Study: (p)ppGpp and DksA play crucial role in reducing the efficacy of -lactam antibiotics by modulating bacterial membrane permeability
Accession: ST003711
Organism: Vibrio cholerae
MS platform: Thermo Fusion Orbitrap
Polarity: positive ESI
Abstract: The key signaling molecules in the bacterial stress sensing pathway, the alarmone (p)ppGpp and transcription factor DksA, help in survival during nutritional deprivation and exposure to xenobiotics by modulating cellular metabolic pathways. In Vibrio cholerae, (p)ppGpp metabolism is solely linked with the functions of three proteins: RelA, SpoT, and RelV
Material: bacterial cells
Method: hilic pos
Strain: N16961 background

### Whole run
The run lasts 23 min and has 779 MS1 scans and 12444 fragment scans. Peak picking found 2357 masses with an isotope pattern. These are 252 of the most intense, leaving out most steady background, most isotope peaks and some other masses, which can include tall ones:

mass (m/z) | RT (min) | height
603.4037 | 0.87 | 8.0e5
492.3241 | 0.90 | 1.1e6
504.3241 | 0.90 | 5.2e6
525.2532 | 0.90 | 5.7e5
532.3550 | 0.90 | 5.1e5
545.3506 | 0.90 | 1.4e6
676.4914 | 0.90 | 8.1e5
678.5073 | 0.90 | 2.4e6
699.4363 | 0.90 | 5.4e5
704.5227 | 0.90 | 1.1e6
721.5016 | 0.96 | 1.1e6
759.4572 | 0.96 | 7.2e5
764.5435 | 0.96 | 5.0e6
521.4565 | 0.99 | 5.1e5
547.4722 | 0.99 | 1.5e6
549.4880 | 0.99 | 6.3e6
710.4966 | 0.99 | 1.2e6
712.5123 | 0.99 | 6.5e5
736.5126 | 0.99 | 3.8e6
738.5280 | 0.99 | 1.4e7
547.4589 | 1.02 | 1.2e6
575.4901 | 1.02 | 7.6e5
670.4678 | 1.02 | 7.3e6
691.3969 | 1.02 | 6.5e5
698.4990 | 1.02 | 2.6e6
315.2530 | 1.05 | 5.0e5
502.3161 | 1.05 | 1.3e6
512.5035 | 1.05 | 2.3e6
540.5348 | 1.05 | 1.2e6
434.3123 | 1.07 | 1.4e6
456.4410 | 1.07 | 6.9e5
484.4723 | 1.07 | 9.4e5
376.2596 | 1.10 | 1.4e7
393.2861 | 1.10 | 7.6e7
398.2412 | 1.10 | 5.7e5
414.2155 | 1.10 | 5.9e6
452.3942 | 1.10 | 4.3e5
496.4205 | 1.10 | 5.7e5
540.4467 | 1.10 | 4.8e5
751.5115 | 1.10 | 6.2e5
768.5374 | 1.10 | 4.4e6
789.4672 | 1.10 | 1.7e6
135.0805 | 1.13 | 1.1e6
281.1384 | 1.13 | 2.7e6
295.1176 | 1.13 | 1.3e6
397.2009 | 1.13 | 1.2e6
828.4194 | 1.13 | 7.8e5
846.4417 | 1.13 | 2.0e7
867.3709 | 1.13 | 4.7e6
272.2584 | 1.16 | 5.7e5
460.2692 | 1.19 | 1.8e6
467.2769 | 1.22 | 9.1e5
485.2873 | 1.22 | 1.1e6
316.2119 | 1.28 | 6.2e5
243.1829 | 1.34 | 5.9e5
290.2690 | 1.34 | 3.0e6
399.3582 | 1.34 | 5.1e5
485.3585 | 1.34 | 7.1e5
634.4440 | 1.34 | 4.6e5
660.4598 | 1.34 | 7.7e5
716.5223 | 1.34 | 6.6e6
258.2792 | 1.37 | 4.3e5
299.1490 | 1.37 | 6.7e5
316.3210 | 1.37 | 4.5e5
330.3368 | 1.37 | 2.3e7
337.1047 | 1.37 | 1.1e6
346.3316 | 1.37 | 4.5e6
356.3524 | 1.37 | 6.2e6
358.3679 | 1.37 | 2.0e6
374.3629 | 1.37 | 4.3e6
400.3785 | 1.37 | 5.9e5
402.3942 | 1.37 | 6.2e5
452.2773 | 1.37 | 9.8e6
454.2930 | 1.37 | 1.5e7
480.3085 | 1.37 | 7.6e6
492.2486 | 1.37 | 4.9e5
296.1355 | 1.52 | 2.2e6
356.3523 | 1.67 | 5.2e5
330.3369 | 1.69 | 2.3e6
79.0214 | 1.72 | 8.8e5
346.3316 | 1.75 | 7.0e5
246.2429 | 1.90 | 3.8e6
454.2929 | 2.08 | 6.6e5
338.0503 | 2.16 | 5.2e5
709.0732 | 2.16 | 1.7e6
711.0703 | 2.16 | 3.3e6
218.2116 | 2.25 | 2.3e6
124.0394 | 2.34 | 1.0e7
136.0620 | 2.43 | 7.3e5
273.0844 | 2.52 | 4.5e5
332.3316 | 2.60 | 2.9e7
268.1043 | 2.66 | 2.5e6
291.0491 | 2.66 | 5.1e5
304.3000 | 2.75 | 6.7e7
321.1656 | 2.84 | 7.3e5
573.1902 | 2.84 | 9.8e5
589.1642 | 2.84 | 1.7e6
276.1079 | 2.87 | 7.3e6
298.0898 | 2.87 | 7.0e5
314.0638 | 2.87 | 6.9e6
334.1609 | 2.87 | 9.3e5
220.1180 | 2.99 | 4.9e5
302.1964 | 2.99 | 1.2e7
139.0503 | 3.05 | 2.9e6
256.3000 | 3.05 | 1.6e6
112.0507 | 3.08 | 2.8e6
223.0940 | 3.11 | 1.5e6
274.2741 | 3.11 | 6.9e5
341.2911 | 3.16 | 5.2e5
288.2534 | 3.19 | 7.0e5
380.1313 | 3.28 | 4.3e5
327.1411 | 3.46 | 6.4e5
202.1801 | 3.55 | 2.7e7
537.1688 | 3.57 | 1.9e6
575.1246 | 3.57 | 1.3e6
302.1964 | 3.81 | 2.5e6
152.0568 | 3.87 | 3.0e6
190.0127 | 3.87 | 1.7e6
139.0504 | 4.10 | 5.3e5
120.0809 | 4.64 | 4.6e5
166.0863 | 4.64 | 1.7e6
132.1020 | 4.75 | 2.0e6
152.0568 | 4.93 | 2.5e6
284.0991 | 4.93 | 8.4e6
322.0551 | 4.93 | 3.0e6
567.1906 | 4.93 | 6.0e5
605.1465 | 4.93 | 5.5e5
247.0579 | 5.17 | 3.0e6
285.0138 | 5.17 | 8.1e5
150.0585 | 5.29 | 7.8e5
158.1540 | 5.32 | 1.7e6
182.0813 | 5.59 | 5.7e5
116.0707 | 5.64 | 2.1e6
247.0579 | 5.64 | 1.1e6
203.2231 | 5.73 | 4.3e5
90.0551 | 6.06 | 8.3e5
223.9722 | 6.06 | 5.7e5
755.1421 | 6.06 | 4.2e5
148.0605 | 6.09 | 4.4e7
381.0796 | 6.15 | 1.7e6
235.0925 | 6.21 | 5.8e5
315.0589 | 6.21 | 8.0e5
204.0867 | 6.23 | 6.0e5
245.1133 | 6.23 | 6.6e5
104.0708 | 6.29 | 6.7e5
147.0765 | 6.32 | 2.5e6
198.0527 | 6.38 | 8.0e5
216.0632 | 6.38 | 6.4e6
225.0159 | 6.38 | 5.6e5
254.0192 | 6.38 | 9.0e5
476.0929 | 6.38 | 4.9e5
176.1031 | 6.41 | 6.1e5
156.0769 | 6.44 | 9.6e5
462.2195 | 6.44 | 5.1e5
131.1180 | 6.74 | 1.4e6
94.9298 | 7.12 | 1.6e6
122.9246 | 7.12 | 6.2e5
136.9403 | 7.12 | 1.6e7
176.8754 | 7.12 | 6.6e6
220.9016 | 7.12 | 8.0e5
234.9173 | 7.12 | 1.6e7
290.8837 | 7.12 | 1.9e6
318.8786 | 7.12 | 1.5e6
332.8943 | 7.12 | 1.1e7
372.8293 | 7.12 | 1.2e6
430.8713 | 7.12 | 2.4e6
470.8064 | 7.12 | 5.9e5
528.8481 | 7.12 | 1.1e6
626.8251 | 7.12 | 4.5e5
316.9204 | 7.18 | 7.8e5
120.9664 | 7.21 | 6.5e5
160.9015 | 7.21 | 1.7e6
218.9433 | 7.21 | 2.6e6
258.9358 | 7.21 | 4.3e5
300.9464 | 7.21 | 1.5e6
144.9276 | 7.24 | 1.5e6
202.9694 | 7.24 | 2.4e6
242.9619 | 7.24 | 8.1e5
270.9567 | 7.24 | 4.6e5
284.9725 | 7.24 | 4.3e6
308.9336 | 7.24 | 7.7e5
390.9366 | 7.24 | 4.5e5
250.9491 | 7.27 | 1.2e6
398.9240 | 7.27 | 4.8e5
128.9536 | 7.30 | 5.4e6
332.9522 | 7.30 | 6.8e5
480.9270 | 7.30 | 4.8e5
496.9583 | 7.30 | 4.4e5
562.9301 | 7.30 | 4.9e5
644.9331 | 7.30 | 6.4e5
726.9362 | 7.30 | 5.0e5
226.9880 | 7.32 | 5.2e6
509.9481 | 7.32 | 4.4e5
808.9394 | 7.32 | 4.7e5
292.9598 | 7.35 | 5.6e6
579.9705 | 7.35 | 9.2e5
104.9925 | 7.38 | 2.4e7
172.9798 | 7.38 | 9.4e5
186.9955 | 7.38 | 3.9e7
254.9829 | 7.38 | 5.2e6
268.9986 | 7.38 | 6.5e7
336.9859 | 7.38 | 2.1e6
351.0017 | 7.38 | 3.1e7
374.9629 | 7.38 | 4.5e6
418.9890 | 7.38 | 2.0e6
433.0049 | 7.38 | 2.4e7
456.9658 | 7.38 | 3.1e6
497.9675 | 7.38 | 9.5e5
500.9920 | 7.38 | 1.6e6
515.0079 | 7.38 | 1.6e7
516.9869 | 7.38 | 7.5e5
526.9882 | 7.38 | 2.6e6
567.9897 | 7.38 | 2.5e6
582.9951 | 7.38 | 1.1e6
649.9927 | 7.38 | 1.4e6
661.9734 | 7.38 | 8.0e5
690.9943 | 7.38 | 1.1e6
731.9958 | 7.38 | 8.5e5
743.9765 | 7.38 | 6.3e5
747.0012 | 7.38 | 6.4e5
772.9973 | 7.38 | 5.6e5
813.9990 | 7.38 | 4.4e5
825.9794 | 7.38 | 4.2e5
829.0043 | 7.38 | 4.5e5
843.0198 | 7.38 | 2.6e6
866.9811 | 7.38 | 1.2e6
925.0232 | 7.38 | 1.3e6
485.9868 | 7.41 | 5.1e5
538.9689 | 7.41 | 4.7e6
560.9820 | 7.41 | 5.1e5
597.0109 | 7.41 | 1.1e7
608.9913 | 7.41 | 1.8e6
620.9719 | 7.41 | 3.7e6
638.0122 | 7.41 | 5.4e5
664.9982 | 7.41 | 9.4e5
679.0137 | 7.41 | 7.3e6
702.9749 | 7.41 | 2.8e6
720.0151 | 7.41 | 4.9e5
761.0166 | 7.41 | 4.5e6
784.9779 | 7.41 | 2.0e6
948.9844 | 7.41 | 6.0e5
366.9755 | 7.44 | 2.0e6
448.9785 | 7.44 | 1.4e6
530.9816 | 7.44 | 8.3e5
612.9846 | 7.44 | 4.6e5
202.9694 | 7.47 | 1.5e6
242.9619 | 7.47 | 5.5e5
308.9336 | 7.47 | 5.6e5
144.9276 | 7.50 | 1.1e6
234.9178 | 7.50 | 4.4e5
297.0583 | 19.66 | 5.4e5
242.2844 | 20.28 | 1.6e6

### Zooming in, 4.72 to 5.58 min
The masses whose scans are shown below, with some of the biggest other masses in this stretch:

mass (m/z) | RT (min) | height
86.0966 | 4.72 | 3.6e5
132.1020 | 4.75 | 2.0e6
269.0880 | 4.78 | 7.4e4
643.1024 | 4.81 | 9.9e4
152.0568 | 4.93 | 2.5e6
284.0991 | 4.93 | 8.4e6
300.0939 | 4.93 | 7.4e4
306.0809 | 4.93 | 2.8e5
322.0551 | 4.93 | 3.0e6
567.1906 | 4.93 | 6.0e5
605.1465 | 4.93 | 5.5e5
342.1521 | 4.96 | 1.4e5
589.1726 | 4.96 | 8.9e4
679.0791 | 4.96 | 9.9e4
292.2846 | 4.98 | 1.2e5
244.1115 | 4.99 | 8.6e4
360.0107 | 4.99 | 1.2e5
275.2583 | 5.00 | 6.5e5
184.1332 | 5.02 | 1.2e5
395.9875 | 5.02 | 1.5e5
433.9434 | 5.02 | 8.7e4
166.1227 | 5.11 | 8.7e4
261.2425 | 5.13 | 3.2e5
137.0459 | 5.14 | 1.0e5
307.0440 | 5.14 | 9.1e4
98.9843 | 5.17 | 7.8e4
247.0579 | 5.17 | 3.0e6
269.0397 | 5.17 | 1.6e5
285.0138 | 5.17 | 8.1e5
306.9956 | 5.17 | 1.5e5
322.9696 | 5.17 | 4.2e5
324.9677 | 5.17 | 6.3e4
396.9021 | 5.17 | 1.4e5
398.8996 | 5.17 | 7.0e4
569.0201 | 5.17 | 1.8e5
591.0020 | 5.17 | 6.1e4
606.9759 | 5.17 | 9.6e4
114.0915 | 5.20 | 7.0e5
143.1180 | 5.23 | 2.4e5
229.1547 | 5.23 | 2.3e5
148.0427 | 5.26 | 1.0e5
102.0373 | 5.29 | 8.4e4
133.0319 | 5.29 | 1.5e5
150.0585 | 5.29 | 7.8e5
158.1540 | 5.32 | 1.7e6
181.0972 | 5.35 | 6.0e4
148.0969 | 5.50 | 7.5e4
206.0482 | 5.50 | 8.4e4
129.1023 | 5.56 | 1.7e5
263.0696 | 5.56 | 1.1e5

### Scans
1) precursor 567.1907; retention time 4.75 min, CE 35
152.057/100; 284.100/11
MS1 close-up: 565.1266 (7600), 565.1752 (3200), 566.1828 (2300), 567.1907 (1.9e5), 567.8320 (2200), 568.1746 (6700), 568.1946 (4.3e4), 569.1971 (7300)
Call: Composition C20H27N10O10+; not identified further. (p = 0.92).
Peaks: 152.057 C5H6N5O+; 284.100 C10H14N5O5+

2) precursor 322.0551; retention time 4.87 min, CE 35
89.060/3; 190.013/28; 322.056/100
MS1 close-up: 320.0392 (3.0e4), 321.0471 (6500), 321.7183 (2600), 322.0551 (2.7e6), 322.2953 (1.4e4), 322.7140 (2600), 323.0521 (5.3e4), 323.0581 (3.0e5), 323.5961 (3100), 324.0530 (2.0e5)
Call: Ion C10H13KN5O5+, likely [M+K]+ of C10H13N5O5; structure open. (p = 0.93). Class: Purine nucleosides. Another ion of the same compound would help confirm this.
Peaks: 89.060 C4H9O2+; 190.013 C5H5KN5O+; 322.056 C10H13KN5O5+ (precursor)

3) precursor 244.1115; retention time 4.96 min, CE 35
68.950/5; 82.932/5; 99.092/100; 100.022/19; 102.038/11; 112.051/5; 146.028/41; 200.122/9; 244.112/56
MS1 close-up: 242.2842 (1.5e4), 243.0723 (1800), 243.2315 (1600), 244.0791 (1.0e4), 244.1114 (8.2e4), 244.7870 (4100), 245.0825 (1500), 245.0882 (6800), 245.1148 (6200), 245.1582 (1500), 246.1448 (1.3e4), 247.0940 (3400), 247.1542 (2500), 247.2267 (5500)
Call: Best ion formula, uncertain: C10H18N3O2S+. (p = 0.81).
Peaks: 99.092 C5H11N2+; 100.022 C4H6NS+; 102.038 C4H8NS+; 112.051 C4H6N3O+; 146.028 C5H8NO2S+; 200.122 C9H18N3S+; 244.112 C10H18N3O2S+ (precursor)

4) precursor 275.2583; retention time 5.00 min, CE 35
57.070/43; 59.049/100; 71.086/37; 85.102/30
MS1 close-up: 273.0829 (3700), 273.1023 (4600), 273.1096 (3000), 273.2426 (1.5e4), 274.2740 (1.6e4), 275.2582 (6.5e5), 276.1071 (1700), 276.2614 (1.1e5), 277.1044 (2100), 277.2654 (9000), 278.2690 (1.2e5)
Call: Ion C16H35O3+, likely [M+H]+ of C16H34O3; structure open. (p = 0.99).
Peaks: 57.070 C4H9+; 59.049 C3H7O+; 71.086 C5H11+; 85.102 C6H13+
Ranked candidates for C16H34O3 [M+H]+: 1-(1-decoxypropan-2-yloxy)propan-2-ol, CCCCCCCCCCOCC(C)OCC(C)O (11%); CC(C)CCCC(C)CCOCC(C)OCC(C)O (in silico) (8%); not listed (81%)

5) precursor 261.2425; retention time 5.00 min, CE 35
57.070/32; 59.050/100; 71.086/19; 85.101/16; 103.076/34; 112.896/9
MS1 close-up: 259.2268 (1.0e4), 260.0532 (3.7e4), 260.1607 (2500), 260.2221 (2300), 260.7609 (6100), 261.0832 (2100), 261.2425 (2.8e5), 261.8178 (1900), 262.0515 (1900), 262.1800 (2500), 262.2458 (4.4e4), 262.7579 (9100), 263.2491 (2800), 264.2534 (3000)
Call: Ion C15H33O3+, likely [M+H]+ of C15H32O3; structure open. (p = 0.97).
Peaks: 57.070 C4H9+; 59.050 C3H7O+; 71.086 C5H11+; 85.101 C6H13+; 103.076 C5H11O2+
Ranked candidates for C15H32O3 [M+H]+: 1-[2-(2-methoxyethoxy)ethoxy]decane, CCCCCCCCCCOCCOCCOC (45%); not listed (55%)

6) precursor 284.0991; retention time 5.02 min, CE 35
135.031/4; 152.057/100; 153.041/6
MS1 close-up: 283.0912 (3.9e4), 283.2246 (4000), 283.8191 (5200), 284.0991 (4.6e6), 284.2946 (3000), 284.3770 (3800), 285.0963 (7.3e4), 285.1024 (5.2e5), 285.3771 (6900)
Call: Appears at about the same time as scan 2, and together they fit one molecule, C10H13N5O5, as [M+K]+ there and [M+H]+ here. That would make the ion C10H14N5O5+.
Peaks: 135.031 C5H3N4O+; 152.057 C5H6N5O+; 153.041 C5H5N4O2+
Ranked candidates for C10H13N5O5 [M+H]+: Guanosine, Nc1nc2c(ncn2C2OC(CO)C(O)C2O)c(=O)[nH]1 (43%); not listed (57%)

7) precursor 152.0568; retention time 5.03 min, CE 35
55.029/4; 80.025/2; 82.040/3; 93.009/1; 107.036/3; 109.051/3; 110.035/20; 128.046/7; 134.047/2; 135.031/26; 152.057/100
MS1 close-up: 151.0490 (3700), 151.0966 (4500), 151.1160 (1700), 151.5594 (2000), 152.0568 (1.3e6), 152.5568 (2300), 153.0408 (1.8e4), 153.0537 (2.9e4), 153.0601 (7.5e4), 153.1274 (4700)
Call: C5H5N5O, seen as [M+H]+. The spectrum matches guanine, Nc1nc2nc[nH]c2c(=O)[nH]1 (MSI level 2). Regioisomers cannot be ruled out by MS2.
Peaks: 109.051 C4H5N4+; 110.035 C4H4N3O+; 134.047 C5H4N5+; 135.031 C5H3N4O+; 152.057 C5H6N5O+ (precursor)

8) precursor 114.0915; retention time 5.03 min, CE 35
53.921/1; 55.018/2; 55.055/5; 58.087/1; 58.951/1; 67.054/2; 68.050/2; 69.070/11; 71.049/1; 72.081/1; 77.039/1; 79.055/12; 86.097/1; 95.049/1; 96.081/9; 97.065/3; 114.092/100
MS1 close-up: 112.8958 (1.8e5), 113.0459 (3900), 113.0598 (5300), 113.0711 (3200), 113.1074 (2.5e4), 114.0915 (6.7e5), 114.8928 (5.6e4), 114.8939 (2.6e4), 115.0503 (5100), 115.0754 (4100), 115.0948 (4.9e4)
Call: Composition C6H12NO+; not identified further. (p = 1.00).
Peaks: 55.018 C3H3O+; 55.055 C4H7+; 67.054 C5H7+; 68.050 C4H6N+; 69.070 C5H9+; 71.049 C4H7O+; 72.081 C4H10N+; 79.055 C6H7+; 86.097 C5H12N+; 96.081 C6H10N+; 97.065 C6H9O+; 114.092 C6H12NO+ (precursor)

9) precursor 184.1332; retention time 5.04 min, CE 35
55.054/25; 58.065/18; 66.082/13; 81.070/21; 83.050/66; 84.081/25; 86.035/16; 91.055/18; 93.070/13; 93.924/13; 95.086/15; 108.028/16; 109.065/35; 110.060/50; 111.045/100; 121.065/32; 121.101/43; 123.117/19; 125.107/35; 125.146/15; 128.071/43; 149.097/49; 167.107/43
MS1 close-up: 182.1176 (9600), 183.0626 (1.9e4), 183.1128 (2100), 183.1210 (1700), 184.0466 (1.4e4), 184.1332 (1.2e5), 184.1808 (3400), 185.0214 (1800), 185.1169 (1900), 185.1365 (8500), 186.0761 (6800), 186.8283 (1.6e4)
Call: Composition C10H18NO2+; not identified further. (p = 0.97).
Peaks: 55.054 C4H7+; 58.065 C3H8N+; 81.070 C6H9+; 83.050 C5H7O+; 84.081 C5H10N+; 91.055 C7H7+; 93.070 C7H9+; 95.086 C7H11+; 109.065 C7H9O+; 110.060 C6H8NO+; 111.045 C6H7O2+; 121.065 C8H9O+; 121.101 C9H13+; 123.117 C9H15+; 128.071 C6H10NO2+; 149.097 C10H13O+; 167.107 C10H15O2+

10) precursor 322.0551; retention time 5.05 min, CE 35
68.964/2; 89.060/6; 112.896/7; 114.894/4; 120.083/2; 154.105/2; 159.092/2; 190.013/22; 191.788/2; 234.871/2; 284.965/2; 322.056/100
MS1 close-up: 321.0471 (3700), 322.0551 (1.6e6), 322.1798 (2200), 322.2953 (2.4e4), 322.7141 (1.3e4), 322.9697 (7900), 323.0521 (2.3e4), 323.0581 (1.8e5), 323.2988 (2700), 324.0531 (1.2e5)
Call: Ion C10H13KN5O5+, likely [M+K]+ of C10H13N5O5; structure open. Another ion of the same compound would help confirm this. (p = 0.91).
Peaks: 89.060 C4H9O2+; 190.013 C5H5KN5O+; 322.056 C10H13KN5O5+ (precursor)

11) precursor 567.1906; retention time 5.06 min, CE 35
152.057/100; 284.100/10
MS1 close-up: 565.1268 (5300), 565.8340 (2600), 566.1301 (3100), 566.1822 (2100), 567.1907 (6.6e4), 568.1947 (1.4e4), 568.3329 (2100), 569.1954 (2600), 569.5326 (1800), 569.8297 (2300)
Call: Ion C20H27N10O10+, likely [2M+H]+ of C10H13N5O5; structure open. Another ion of the same compound would help confirm this. (p = 0.91).
Peaks: 152.057 C5H6N5O+

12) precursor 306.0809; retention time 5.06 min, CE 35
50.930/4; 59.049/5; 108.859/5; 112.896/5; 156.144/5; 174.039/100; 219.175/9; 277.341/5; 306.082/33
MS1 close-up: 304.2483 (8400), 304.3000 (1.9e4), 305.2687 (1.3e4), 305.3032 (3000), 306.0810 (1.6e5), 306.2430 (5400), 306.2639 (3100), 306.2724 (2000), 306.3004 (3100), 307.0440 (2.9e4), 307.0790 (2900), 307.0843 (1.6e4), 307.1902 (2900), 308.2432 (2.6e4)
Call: Elutes with scan 2, and the two masses fit one molecule, C10H13N5O5, as [M+K]+ there and [M+Na]+ here. That would make the ion C10H13N5NaO5+.
Peaks: 59.049 C3H7O+; 174.039 C5H5N5NaO+; 306.082 C10H13N5NaO5+ (precursor)

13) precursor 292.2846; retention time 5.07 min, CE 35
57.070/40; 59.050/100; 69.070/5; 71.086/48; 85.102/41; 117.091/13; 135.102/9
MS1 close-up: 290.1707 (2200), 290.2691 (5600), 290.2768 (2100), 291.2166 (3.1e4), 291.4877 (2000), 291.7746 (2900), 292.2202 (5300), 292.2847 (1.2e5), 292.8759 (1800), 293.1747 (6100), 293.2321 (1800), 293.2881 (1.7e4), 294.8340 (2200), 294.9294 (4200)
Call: Ion C16H38NO3+, likely [M+NH4]+ of C16H34O3; structure open. (p = 0.95).
Peaks: 57.070 C4H9+; 59.050 C3H7O+; 69.070 C5H9+; 71.086 C5H11+; 85.102 C6H13+; 117.091 C6H13O2+; 135.102 C6H15O3+

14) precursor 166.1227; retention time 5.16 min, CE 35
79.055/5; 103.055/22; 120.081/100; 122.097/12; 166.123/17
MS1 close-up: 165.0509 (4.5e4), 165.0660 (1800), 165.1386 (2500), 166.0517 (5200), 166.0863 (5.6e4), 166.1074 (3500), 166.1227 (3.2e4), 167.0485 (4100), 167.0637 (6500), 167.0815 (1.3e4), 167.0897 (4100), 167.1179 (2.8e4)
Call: Composition C10H16NO+; not identified further. (p = 1.00).
Peaks: 79.055 C6H7+; 103.055 C8H7+; 120.081 C8H10N+; 122.097 C8H12N+; 166.123 C10H16NO+ (precursor)

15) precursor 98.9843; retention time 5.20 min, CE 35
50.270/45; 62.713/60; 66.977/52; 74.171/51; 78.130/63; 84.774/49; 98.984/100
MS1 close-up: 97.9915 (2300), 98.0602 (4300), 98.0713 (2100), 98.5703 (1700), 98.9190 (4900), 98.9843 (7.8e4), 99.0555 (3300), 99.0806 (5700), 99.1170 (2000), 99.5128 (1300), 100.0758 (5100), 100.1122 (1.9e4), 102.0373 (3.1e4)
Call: Composition H4O4P+; not identified further. May be an in-source fragment. Some main peaks are unassigned, so the spectrum may be mixed.

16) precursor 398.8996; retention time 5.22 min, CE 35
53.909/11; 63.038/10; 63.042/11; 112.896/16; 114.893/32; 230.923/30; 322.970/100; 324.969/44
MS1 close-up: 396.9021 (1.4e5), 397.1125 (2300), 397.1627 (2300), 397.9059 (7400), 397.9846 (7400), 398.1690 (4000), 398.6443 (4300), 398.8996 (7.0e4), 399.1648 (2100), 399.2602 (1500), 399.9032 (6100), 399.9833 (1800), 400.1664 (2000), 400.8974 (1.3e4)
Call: Likely inorganic or metal-containing ion. (p = 0.80)

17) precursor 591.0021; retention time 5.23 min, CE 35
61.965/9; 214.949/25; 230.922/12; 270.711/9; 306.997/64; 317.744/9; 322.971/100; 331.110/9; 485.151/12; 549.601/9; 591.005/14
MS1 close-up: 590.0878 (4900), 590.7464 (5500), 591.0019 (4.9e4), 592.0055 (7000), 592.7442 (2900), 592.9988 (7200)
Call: Likely inorganic or metal-containing ion. (p = 0.80)

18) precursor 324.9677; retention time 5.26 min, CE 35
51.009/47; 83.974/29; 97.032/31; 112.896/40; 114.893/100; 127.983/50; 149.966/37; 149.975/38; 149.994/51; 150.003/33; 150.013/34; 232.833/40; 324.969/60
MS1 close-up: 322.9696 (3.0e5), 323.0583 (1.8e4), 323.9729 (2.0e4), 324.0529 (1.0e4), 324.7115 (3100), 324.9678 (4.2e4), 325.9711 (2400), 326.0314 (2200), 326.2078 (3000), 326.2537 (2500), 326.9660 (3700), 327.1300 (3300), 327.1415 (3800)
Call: Likely inorganic or metal-containing ion. (p = 0.65)

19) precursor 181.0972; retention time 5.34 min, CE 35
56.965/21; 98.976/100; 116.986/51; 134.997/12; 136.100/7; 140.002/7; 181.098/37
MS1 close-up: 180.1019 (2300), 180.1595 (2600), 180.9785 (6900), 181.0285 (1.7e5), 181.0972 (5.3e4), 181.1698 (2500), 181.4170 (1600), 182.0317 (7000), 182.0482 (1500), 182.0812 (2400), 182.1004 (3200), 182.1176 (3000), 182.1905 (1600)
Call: Composition C9H13N2O2+; not identified further. Another ion of the same compound would help confirm this. Some main peaks are unassigned, so the spectrum may be mixed. The spectrum may be mixed.

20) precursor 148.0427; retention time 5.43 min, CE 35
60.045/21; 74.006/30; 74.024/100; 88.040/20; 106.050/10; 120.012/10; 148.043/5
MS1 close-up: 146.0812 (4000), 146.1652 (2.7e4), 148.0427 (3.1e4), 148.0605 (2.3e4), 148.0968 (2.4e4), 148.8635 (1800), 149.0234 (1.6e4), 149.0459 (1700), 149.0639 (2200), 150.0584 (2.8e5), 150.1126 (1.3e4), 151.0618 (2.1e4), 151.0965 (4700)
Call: Best ion formula, uncertain: C5H10NO2S+. (p = 0.59) The spectrum may be mixed.
Peaks: 60.045 C2H6NO+; 74.006 C2H4NS+; 74.024 C2H4NO2+; 88.040 C3H6NO2+; 120.012 C3H6NO2S+; 148.043 C5H10NO2S+ (precursor)

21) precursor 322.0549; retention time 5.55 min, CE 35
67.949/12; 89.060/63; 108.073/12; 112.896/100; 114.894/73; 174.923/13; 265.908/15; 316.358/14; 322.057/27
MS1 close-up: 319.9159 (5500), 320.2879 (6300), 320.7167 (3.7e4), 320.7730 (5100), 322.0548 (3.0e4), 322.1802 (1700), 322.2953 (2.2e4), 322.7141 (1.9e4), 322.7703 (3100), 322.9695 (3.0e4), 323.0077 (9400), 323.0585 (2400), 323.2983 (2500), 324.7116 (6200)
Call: Likely inorganic or metal-containing ion. (p = 0.80) The spectrum may be mixed.

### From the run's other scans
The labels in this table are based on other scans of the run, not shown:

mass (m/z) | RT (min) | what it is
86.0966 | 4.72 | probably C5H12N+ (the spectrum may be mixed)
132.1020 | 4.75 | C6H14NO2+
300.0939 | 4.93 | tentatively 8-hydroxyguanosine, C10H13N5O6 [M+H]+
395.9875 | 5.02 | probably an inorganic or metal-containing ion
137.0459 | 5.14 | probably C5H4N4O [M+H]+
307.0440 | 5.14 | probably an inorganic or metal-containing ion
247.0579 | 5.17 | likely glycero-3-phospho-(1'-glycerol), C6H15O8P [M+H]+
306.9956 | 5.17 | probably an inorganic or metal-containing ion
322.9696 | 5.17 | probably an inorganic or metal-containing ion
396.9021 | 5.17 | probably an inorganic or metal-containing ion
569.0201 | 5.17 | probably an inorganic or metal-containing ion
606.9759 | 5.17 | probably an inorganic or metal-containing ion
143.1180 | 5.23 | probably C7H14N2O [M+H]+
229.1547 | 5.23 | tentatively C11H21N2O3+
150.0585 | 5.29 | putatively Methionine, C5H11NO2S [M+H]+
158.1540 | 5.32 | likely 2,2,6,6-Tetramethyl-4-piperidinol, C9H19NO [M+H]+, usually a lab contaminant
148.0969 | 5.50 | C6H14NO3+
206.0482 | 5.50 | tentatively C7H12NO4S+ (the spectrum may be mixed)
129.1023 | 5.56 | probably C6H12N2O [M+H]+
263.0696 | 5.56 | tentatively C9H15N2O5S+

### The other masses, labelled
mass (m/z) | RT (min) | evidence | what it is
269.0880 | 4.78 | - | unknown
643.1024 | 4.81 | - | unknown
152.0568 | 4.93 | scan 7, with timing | putatively guanine, C5H5N5O [M+H]+, though it may just be an in-source fragment of the molecule that gives 284.0991 (C10H13N5O5)
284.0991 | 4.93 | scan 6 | probably C10H13N5O5 [M+H]+
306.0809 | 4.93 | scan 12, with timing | probably [M+Na]+ of the molecule that gives 284.0991 (C10H13N5O5)
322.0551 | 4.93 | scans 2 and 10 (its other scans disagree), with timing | probably [M+K]+ of the molecule that gives 284.0991 (C10H13N5O5)
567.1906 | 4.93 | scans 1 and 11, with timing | probably [2M+H]+ of the molecule that gives 284.0991 (C10H13N5O5)
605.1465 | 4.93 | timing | probably [2M+K]+ of the molecule that gives 284.0991 (C10H13N5O5)
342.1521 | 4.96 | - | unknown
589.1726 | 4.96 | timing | probably [2M+Na]+ of the molecule that gives 284.0991 (C10H13N5O5)
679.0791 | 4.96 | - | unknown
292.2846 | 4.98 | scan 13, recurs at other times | probably C16H34O3 [M+NH4]+ (perhaps background, or a peak's tail)
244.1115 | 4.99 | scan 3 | tentatively C10H18N3O2S+
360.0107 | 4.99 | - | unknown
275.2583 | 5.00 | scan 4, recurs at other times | probably C16H34O3 [M+H]+ (perhaps background, or a peak's tail)
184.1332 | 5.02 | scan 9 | C10H18NO2+
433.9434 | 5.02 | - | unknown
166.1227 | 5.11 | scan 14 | C10H16NO+
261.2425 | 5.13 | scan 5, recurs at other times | probably C15H32O3 [M+H]+ (perhaps background, or a peak's tail)
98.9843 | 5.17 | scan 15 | probably H4O4P+ (the spectrum may be mixed)
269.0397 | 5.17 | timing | probably [M+Na]+ of the molecule that gives 247.0579 (likely glycero-3-phospho-(1'-glycerol))
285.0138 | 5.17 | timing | probably [M+K]+ of the molecule that gives 247.0579 (likely glycero-3-phospho-(1'-glycerol))
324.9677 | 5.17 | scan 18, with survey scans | probably an isotope peak of 322.9696
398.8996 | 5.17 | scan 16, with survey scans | probably an isotope peak of 396.9021
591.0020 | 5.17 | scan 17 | probably an inorganic or metal-containing ion
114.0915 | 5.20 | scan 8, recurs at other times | C6H12NO+ (perhaps background, or a peak's tail)
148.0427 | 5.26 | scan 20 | tentatively C5H10NO2S+ (the spectrum may be mixed)
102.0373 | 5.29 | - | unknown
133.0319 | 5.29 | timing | probably [M+H-NH3]+ of the molecule that gives 150.0585 (putatively Methionine)
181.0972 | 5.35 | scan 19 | probably C9H13N2O2+ (the spectrum may be mixed)

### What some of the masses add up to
- At 4.93 min, 6 masses probably come from one molecule, C10H13N5O5: 284.0991 [M+H]+, 306.0809 [M+Na]+, 322.0551 [M+K]+, 567.1906 [2M+H]+, 589.1726 [2M+Na]+ and 605.1465 [2M+K]+.
- At 5.17 min, 3 masses probably come from one molecule, likely glycero-3-phospho-(1'-glycerol) (C6H15O8P): 247.0579 [M+H]+, 269.0397 [M+Na]+ and 285.0138 [M+K]+.
- At 5.29 min, 2 masses probably come from one molecule, putatively Methionine (C5H11NO2S): 150.0585 [M+H]+ and 133.0319 [M+H-NH3]+.